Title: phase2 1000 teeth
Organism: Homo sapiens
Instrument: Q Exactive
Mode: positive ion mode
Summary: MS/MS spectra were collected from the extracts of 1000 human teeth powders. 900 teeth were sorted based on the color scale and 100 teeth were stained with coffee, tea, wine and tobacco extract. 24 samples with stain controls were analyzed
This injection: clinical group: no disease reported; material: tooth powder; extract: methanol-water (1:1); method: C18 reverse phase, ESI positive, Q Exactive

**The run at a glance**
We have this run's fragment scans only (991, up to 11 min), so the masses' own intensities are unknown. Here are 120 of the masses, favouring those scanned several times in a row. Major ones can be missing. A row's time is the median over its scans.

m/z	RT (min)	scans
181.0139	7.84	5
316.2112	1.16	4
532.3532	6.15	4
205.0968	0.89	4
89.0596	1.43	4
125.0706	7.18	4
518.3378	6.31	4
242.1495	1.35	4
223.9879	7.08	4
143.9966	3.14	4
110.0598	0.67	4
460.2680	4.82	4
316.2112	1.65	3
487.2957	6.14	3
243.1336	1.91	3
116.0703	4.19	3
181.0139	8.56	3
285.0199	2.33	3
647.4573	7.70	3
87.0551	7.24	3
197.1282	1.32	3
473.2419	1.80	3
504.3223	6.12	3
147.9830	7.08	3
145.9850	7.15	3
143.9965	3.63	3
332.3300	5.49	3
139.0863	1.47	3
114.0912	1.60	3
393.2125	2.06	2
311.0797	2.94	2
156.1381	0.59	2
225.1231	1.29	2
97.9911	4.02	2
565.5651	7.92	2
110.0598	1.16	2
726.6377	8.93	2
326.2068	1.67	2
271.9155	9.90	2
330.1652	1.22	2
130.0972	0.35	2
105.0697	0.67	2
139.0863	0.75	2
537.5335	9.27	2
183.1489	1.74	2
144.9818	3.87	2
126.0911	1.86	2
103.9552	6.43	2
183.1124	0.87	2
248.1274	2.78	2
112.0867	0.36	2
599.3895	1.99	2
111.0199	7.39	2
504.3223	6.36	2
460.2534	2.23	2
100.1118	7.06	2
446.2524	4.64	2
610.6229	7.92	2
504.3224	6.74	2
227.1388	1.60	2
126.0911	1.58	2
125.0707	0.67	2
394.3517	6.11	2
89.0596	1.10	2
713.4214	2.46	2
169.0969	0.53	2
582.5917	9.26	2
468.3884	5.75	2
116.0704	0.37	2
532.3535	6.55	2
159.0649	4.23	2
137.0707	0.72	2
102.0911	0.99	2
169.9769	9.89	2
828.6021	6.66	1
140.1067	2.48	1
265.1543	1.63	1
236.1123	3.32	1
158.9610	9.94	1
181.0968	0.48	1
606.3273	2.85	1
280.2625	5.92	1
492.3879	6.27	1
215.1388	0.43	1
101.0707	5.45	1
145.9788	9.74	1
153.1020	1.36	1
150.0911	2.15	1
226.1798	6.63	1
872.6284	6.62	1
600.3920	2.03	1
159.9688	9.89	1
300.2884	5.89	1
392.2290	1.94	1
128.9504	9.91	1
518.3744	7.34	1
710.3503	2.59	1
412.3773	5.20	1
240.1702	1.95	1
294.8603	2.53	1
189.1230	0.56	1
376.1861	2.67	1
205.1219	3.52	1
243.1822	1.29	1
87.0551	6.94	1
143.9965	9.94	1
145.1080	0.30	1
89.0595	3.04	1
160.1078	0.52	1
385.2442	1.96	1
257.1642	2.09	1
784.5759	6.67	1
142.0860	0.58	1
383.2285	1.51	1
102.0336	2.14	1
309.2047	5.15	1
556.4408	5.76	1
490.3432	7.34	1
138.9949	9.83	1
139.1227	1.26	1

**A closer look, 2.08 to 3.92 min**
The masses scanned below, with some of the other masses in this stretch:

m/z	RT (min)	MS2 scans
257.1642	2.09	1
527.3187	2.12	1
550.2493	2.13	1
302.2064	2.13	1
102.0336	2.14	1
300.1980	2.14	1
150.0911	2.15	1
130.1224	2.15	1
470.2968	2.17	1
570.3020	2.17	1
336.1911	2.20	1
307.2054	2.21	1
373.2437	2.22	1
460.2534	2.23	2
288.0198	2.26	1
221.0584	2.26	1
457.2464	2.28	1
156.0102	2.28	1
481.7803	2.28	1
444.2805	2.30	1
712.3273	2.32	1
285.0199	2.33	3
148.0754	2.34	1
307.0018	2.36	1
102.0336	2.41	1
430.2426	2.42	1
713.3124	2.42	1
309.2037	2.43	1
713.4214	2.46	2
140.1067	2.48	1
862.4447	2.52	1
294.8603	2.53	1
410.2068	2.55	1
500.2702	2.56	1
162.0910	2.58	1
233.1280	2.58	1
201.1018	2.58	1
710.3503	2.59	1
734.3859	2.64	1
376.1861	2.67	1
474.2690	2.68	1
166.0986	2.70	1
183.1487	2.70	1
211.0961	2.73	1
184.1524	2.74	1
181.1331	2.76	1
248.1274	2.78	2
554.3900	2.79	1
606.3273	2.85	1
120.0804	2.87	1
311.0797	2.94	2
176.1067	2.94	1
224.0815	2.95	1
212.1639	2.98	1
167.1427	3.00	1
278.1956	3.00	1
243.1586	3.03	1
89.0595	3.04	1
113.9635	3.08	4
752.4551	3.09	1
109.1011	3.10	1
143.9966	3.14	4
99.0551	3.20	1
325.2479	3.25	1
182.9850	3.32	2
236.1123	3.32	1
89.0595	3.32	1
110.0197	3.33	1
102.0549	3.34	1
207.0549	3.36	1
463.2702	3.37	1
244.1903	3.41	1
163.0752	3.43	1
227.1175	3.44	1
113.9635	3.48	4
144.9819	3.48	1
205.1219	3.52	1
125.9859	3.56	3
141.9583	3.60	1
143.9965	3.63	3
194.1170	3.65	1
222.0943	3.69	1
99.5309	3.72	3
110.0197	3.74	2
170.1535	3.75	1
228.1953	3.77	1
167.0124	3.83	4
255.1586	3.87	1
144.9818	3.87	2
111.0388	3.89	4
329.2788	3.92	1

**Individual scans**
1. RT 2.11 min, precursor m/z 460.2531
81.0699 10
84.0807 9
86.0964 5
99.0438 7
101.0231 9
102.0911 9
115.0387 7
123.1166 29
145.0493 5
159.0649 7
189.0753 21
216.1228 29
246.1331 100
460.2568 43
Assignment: Assigned ions: 246.1331 C11H20NO5+, 216.1228 C10H18NO4+, 123.1166 C9H15+. C22H38NO9+; most likely C22H37NO9 as [M+H]+. No structure assigned. (p = 0.87).
Chance of each structure for C22H37NO9 [M+H]+:
COC(=O)CCC(=O)OC1CC(C)(C)N(CCOC(=O)CCC(=O)OCCO)C(C)(C)C1 (in silico), p=0.20
not listed, p=0.80

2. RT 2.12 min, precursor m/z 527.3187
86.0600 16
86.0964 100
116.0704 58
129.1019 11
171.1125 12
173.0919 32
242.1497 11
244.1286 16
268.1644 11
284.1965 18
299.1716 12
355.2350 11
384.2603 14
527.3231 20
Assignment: Peaks explained: 173.0919 C7H13N2O3+, 116.0704 C5H10NO2+, 86.0964 C5H12N+. Tentative composition C24H43N6O7+. (p = 0.56)

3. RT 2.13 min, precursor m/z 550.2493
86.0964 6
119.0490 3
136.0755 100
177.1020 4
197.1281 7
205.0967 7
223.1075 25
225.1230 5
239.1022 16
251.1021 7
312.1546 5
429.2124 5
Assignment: Fragment formulas: 251.1021 C12H15N2O4+, 239.1022 C11H15N2O4+, 223.1075 C11H15N2O3+, 136.0755 C8H10NO+. C25H36N5O9+; most likely C25H35N5O9 as [M+H]+. No structure assigned. (p = 0.99). Class: Polypeptides.
Chance of each structure for C25H35N5O9 [M+H]+:
CC(C)CC(NC(=O)C1CCC(=O)N1)C(=O)NC(CO)C(=O)NC(Cc1ccc(O)cc1)C(=O)NCC(=O)O (in silico), p=0.12
CCC(C)C(NC(=O)C1CCC(=O)N1)C(=O)NC(CO)C(=O)NC(Cc1ccc(O)cc1)C(=O)NCC(=O)O (in silico), p=0.04
not listed, p=0.84

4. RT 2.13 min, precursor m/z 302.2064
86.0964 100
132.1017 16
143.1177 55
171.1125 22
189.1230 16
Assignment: Assigned ions: 189.1230 C8H17N2O3+, 171.1125 C8H15N2O2+, 143.1177 C7H15N2O+, 132.1017 C6H14NO2+, 86.0964 C5H12N+. C14H28N3O4+; most likely C14H27N3O4 as [M+H]+. No structure assigned. (p = 0.98).
Chance of each structure for C14H27N3O4 [M+H]+:
CC(C)CC(N)C(=O)NCC(=O)NC(CC(C)C)C(=O)O, p=0.13
Leu-Gly-Ile, CCC(C)C(NC(=O)CNC(=O)C(N)CC(C)C)C(=O)O, p=0.08
Ile-Gly-Leu, CCC(C)C(N)C(=O)NCC(=O)NC(CC(C)C)C(=O)O, p=0.07
Ile-Gly-Ile, CCC(C)C(N)C(=O)NCC(=O)NC(C(=O)O)C(C)CC, p=0.05
not listed, p=0.67

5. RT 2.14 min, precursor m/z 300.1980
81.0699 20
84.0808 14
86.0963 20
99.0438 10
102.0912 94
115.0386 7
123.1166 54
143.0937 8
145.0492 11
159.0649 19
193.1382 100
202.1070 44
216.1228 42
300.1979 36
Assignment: Small ions: 123.1166 C9H15+, 102.0912 C5H12NO+, 86.0963 C5H12N+, 84.0808 C5H10N+, 81.0699 C6H9+. Commonly read as 86.0963 (leucine or isoleucine immonium), though other structures fit.

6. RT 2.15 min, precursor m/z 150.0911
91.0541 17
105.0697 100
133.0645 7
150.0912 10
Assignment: Fragment formulas: 133.0645 C9H9O+, 105.0697 C8H9+, 91.0541 C7H7+. Ion formula C9H12NO+; adduct and structure open. (p = 1.00) Class: Benzene and substituted derivatives.

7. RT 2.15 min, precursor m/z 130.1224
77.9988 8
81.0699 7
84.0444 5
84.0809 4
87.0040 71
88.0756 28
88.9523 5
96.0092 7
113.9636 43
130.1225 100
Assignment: Assigned ions: 88.0756 C4H10NO+, 84.0809 C5H10N+, 81.0699 C6H9+. C7H16NO+; most likely C7H15NO as [M+H]+. No structure assigned.

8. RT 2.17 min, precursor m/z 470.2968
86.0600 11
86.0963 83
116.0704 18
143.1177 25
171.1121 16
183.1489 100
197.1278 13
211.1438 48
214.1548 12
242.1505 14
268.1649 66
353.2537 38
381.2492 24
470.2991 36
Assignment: Tentatively CC(C)CC(NC(=O)CNC(=O)C(CC(C)C)NC(=O)C1CCCN1)C(=O)NC(C)C(=O)O or a related isomer (C22H39N5O6, [M+H]+). (p = 0.50). Class: Polypeptides. This scan alone may not settle the call.
Chance of each structure for C22H39N5O6 [M+H]+:
CC(C)CC(NC(=O)CNC(=O)C(CC(C)C)NC(=O)C1CCCN1)C(=O)NC(C)C(=O)O, p=0.28
not listed, p=0.72

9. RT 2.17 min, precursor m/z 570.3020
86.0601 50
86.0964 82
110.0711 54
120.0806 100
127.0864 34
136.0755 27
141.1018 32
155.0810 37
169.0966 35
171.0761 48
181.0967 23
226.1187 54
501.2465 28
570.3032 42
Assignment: Small ions: 171.0761 C7H11N2O3+, 120.0806 C8H10N+, 110.0711 C5H8N3+, 86.0964 C5H12N+, 86.0601 C4H8NO+. Commonly read as 120.0806 (phenylalanine immonium), 110.0711 (histidine immonium), 86.0964 (leucine or isoleucine immonium), though other structures fit.

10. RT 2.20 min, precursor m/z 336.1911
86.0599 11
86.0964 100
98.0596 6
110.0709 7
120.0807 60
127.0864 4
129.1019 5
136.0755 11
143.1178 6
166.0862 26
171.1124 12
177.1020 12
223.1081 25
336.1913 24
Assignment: Assigned product ions: 223.1081 C11H15N2O3+, 177.1020 C10H13N2O+, 171.1124 C8H15N2O2+, 166.0862 C9H12NO2+, 120.0807 C8H10N+, 86.0964 C5H12N+. Tentatively Ile-Gly-Phe, CCC(C)C(N)C(=O)NCC(=O)NC(Cc1ccccc1)C(=O)O or a related isomer (C17H25N3O4, [M+H]+). (p = 0.57) Class: Polypeptides.

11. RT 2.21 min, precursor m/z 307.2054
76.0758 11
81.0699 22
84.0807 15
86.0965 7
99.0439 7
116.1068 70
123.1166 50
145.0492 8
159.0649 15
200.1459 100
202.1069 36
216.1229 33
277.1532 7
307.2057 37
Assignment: Small ions: 123.1166 C9H15+, 116.1068 C6H14NO+, 84.0807 C5H10N+, 81.0699 C6H9+, 76.0758 C3H10NO+. Commonly read as 84.0807 (lysine or pipecolate immonium), though other structures fit.

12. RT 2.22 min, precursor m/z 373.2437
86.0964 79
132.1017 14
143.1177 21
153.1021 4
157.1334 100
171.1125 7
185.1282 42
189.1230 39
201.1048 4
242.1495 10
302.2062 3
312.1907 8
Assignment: Fragments: 157.1334 C8H17N2O+, 86.0964 C5H12N+. C17H33N4O5+; most likely C17H32N4O5 as [M+H]+. No structure assigned. (p = 0.99) Class: Polypeptides.

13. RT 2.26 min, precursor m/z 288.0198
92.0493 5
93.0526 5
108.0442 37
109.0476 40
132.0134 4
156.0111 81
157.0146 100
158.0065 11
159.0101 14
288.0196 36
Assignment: Assigned product ions: 159.0101 C6H7O3S+, 156.0111 C6H6NO2S+, 108.0442 C6H6NO+, 92.0493 C6H6N+. Likely Cc1onc(NS(=O)(=O)c2ccc(N)cc2)c1Cl (C10H10ClN3O3S, [M+H]+). (p = 0.73).
Chance of each structure for C10H10ClN3O3S [M+H]+:
Cc1onc(NS(=O)(=O)c2ccc(N)cc2)c1Cl, p=0.73
not listed, p=0.27

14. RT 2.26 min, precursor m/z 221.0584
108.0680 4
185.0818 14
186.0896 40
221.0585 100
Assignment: C10H10ClN4+; most likely C10H9ClN4 as [M+H]+. No structure assigned. (p = 0.98).
Chance of each structure for C10H9ClN4 [M+H]+:
4-N-(6-chloropyridazin-3-yl)benzene-1,4-diamine, Nc1ccc(Nc2ccc(Cl)nn2)cc1, p=0.23
4-N-(5-chloropyrimidin-2-yl)benzene-1,4-diamine, Nc1ccc(Nc2ncc(Cl)cn2)cc1, p=0.04
Nc1ccc(Nc2nccc(Cl)n2)cc1 (in silico), p=0.03
not listed, p=0.70

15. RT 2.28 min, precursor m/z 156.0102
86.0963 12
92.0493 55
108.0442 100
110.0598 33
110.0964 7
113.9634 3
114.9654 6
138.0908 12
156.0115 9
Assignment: Fragments: 108.0442 C6H6NO+, 92.0493 C6H6N+. C6H6NO2S+; most likely C6H5NO2S as [M+H]+. No structure assigned. (p = 0.83)

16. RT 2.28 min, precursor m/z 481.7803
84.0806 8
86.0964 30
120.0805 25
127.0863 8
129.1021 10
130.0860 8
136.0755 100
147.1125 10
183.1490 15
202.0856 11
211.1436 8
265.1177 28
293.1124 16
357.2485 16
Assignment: Small ions: 147.1125 C6H15N2O2+, 136.0755 C8H10NO+, 129.1021 C6H13N2O+, 120.0805 C8H10N+, 86.0964 C5H12N+. Commonly read as 136.0755 (tyrosine immonium), 120.0805 (phenylalanine immonium), 86.0964 (leucine or isoleucine immonium), though other structures fit.

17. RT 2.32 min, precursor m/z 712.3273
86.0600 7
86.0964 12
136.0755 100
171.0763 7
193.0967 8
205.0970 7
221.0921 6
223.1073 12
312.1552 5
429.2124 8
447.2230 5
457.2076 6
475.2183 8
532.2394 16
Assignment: Assigned product ions: 532.2394 C25H34N5O8+, 223.1073 C11H15N2O3+, 136.0755 C8H10NO+, 86.0964 C5H12N+. C34H46N7O10+; most likely C34H45N7O10 as [M+H]+. No structure assigned. (p = 0.88).
Chance of each structure for C34H45N7O10 [M+H]+:
CC(C)CC(NC(=O)C1CCC(=O)N1)C(=O)NC(CO)C(=O)NC(Cc1ccc(O)cc1)C(=O)NCC(=O)NC(Cc1ccc(O)cc1)C(N)=O (in silico), p=0.11
CCC(C)C(NC(=O)C1CCC(=O)N1)C(=O)NC(CO)C(=O)NC(Cc1ccc(O)cc1)C(=O)NCC(=O)NC(Cc1ccc(O)cc1)C(N)=O (in silico), p=0.03
not listed, p=0.86

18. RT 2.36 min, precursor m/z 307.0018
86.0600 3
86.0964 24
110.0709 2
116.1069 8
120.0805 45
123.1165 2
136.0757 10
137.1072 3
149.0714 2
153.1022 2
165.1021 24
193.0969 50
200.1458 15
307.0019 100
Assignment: Ion formula C10H9ClN4NaO2S+; adduct and structure open. This ion alone may not settle the call. Much of the strong signal is not assigned to this ion.

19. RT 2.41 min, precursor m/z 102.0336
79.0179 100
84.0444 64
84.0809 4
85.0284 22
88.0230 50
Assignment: No confident match or formula.

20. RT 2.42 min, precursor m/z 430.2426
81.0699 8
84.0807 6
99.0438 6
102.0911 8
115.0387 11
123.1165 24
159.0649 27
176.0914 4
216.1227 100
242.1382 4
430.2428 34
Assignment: Fragments: 216.1227 C10H18NO4+, 159.0649 C7H11O4+. Likely COC(=O)CCC(=O)OCCN1C(C)(C)CC(OC(=O)CCC(=O)OC)CC1(C)C (C21H35NO8, [M+H]+). (p = 0.78). Class: Carboxylic acids and derivatives.
Chance of each structure for C21H35NO8 [M+H]+:
COC(=O)CCC(=O)OCCN1C(C)(C)CC(OC(=O)CCC(=O)OC)CC1(C)C, p=0.78
not listed, p=0.22

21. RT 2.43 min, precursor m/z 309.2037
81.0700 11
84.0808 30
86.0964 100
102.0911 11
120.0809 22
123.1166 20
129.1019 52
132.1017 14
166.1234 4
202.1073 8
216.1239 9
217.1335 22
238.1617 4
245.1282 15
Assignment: Small ions: 132.1017 C6H14NO2+, 123.1166 C9H15+, 120.0809 C8H10N+, 86.0964 C5H12N+, 84.0808 C5H10N+. Commonly read as 120.0809 (phenylalanine immonium), 86.0964 (leucine or isoleucine immonium), 84.0808 (lysine or pipecolate immonium), though other structures fit.

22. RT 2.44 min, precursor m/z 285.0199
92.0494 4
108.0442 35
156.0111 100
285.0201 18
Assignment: Fragments: 156.0111 C6H6NO2S+, 108.0442 C6H6NO+, 92.0494 C6H6N+. [M+H]+, C10H9ClN4O2S, Nc1ccc(S(=O)(=O)Nc2ccc(Cl)nn2)cc1, Sulfachloropyridazine [level 2]. Class: Benzene and substituted derivatives.

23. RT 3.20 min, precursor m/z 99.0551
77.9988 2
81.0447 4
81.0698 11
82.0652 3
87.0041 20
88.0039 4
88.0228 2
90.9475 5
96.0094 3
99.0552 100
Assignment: Tentative composition C4H7N2O+.

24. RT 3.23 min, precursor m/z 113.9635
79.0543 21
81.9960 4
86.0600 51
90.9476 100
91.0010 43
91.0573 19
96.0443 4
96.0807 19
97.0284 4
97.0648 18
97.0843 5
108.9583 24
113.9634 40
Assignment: Not annotated.

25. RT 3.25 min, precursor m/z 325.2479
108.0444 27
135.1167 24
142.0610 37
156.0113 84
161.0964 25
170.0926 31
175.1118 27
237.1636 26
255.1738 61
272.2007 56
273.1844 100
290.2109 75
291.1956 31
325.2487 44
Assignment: Precursor loses H2O + NH3 to 290.2109. Small ions: 135.1167 C10H15+, 108.0444 C6H6NO+.

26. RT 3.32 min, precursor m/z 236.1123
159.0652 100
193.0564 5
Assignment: Tentatively triacetin, CC(=O)OCC(COC(C)=O)OC(C)=O (C9H14O6, [M+NH4]+). (p = 0.61).
Chance of each structure for C9H14O6 [M+NH4]+:
triacetin, CC(=O)OCC(COC(C)=O)OC(C)=O, p=0.61
dimethyl 3-acetyloxypentanedioate, COC(=O)CC(CC(=O)OC)OC(C)=O, p=0.03
not listed, p=0.36

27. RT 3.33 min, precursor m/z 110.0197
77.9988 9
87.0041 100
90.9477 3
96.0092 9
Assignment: Reads as inorganic or metal-containing ion. (p = 0.92)

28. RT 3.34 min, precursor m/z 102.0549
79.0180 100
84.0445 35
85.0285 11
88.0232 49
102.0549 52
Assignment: Assigned ions: 85.0285 C4H5O2+, 84.0445 C4H6NO+. C4H8NO2+; most likely C4H7NO2 as [M+H]+. No structure assigned. Much of the strong signal is not assigned to this ion.

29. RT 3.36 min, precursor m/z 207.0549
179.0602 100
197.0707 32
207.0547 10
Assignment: Likely phenazine-1-carboxylic acid, O=C(O)c1cccc2nc3ccccc3nc12 (C13H8N2O2, [M+H-H2O]+). (p = 0.80).
Chance of each structure for C13H8N2O2 [M+H-H2O]+:
phenazine-1-carboxylic acid, O=C(O)c1cccc2nc3ccccc3nc12, p=0.80
not listed, p=0.20

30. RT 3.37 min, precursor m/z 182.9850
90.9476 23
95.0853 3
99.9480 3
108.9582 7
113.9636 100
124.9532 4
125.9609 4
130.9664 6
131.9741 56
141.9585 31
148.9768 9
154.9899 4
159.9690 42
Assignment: Reads as inorganic or metal-containing ion. (p = 0.80)

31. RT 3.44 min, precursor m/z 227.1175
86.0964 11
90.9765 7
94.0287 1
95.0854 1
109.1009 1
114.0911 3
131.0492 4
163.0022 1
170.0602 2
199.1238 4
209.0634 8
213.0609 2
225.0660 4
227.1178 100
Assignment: Tentative composition C14H15N2O+. This ion alone may not settle the call.

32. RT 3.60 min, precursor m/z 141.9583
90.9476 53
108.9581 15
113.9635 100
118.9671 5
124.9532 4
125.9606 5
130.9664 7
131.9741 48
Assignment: Probably not a sample metabolite as such: iron adduct ion, FeC3H4NO2+. (p = 0.97)

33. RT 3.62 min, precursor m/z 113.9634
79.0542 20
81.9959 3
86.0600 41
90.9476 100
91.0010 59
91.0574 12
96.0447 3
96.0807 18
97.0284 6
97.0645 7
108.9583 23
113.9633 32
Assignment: Unknown.

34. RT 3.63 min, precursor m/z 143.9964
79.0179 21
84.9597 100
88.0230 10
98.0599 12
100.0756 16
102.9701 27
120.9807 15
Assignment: Probably not a sample metabolite as such: calcium adduct ion, CaC3H6NO3+. (p = 0.58)

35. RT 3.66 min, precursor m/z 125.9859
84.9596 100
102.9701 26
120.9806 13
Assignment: Probably not a sample metabolite as such: calcium adduct ion, CaC3H4NO2+. (p = 0.65)

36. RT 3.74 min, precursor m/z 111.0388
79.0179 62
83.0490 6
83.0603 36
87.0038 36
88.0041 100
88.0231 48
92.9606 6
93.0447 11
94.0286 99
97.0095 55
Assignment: Not annotated.

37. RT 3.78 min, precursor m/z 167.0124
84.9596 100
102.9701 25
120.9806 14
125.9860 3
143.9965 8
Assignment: Reads as inorganic or metal-containing ion. (p = 0.80)

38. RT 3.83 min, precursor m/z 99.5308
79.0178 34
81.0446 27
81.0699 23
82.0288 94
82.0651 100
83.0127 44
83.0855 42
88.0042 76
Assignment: No annotation.

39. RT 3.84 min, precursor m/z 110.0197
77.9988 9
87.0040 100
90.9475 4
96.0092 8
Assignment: Reads as inorganic or metal-containing ion. This scan alone may not settle the call. (p = 0.90)

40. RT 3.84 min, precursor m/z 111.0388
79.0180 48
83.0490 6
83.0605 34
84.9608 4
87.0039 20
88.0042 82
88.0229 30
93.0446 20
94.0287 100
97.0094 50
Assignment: Unknown.

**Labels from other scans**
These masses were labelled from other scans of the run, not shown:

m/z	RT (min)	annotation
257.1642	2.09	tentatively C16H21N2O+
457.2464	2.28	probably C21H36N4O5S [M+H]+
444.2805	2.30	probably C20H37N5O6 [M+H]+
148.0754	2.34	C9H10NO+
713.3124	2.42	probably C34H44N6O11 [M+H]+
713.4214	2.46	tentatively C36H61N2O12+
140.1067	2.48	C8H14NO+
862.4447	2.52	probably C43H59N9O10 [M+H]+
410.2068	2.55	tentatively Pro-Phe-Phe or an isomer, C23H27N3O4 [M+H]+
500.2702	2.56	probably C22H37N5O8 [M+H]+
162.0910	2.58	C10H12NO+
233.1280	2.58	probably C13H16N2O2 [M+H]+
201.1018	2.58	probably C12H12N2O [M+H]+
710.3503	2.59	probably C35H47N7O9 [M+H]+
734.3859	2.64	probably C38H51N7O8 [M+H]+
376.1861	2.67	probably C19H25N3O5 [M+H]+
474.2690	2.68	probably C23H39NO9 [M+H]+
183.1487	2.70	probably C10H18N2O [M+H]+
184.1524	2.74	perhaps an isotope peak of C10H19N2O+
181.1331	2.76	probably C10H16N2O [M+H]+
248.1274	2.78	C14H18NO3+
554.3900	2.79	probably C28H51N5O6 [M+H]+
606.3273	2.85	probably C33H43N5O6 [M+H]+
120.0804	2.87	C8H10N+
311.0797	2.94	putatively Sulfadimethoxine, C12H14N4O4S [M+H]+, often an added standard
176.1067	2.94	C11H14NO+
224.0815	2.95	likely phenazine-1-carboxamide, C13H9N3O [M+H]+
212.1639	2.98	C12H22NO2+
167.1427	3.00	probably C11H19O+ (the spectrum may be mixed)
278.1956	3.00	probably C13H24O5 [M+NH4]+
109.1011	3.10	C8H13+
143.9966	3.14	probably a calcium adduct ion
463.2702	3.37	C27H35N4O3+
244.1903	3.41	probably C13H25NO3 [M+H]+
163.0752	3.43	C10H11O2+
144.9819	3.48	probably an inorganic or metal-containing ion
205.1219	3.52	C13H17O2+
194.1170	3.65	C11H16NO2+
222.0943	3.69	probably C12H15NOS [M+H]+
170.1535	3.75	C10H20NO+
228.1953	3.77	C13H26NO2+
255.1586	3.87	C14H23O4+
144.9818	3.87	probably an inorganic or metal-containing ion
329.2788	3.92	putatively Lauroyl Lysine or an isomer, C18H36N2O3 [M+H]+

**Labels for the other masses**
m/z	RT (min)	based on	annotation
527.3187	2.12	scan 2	tentatively C24H43N6O7+
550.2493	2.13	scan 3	probably C25H35N5O9 [M+H]+
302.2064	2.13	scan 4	probably C14H27N3O4 [M+H]+
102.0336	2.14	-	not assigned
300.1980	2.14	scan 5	not assigned
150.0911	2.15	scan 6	C9H12NO+
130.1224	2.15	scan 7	probably C7H15NO [M+H]+
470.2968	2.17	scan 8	tentatively CC(C)CC(NC(=O)CNC(=O)C(CC(C)C)NC(=O)C1CCCN1)C(=O)NC(C)C(=O)O or an isomer, C22H39N5O6 [M+H]+
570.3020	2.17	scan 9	not assigned
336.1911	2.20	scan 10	tentatively Ile-Gly-Phe or an isomer, C17H25N3O4 [M+H]+
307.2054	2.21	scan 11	not assigned
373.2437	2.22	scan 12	probably C17H32N4O5 [M+H]+
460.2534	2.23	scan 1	probably C22H37NO9 [M+H]+
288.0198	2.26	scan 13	likely Cc1onc(NS(=O)(=O)c2ccc(N)cc2)c1Cl, C10H10ClN3O3S [M+H]+, often an added standard
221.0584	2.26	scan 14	probably C10H9ClN4 [M+H]+
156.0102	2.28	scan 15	probably C6H5NO2S [M+H]+
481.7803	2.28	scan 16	not assigned
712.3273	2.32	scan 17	probably C34H45N7O10 [M+H]+
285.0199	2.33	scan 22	putatively Sulfachloropyridazine, C10H9ClN4O2S [M+H]+, often an added standard
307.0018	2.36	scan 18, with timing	probably [M+Na]+ of the molecule that gives 285.0199 (putatively Sulfachloropyridazine), often an added standard
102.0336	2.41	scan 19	not assigned
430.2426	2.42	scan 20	likely COC(=O)CCC(=O)OCCN1C(C)(C)CC(OC(=O)CCC(=O)OC)CC1(C)C, C21H35NO8 [M+H]+, usually a lab contaminant
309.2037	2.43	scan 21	not assigned
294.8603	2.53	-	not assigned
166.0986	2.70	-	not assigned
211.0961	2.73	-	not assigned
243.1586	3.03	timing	probably [M+H-H2O]+ of the molecule that gives 278.1956 (C13H24O5)
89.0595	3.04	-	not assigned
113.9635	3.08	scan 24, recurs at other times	not assigned (perhaps background, or a peak's tail)
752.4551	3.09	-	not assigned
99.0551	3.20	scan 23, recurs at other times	tentatively C4H7N2O+ (perhaps background, or a peak's tail)
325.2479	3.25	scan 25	not assigned
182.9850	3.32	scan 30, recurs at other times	probably an inorganic or metal-containing ion (perhaps background, or a peak's tail)
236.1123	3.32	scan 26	tentatively triacetin, C9H14O6 [M+NH4]+
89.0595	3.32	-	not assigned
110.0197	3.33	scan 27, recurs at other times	probably an inorganic or metal-containing ion (perhaps background, or a peak's tail)
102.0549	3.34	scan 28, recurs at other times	probably C4H7NO2 [M+H]+ (the spectrum may be mixed) (perhaps background, or a peak's tail)
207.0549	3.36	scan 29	likely phenazine-1-carboxylic acid, C13H8N2O2 [M+H-H2O]+
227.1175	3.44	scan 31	tentatively C14H15N2O+
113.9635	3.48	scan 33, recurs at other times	not assigned (perhaps background, or a peak's tail)
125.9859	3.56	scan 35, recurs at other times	probably a calcium adduct ion (perhaps background, or a peak's tail)
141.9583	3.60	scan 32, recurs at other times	probably an iron adduct ion (perhaps background, or a peak's tail)
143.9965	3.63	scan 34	probably a calcium adduct ion
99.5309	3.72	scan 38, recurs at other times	not assigned (perhaps background, or a peak's tail)
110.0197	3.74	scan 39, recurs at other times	probably an inorganic or metal-containing ion (perhaps background, or a peak's tail)
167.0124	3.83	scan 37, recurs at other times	probably an inorganic or metal-containing ion (perhaps background, or a peak's tail)
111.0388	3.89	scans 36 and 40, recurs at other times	not assigned (perhaps background, or a peak's tail)

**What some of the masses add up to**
- At 2.33 min, 2 masses probably come from one molecule, putatively Sulfachloropyridazine (C10H9ClN4O2S), often an added standard: 285.0199 [M+H]+ and 307.0018 [M+Na]+.
- At 3.00 min, 2 masses probably come from one molecule, C13H24O5: 278.1956 [M+NH4]+ and 243.1586 [M+H-H2O]+.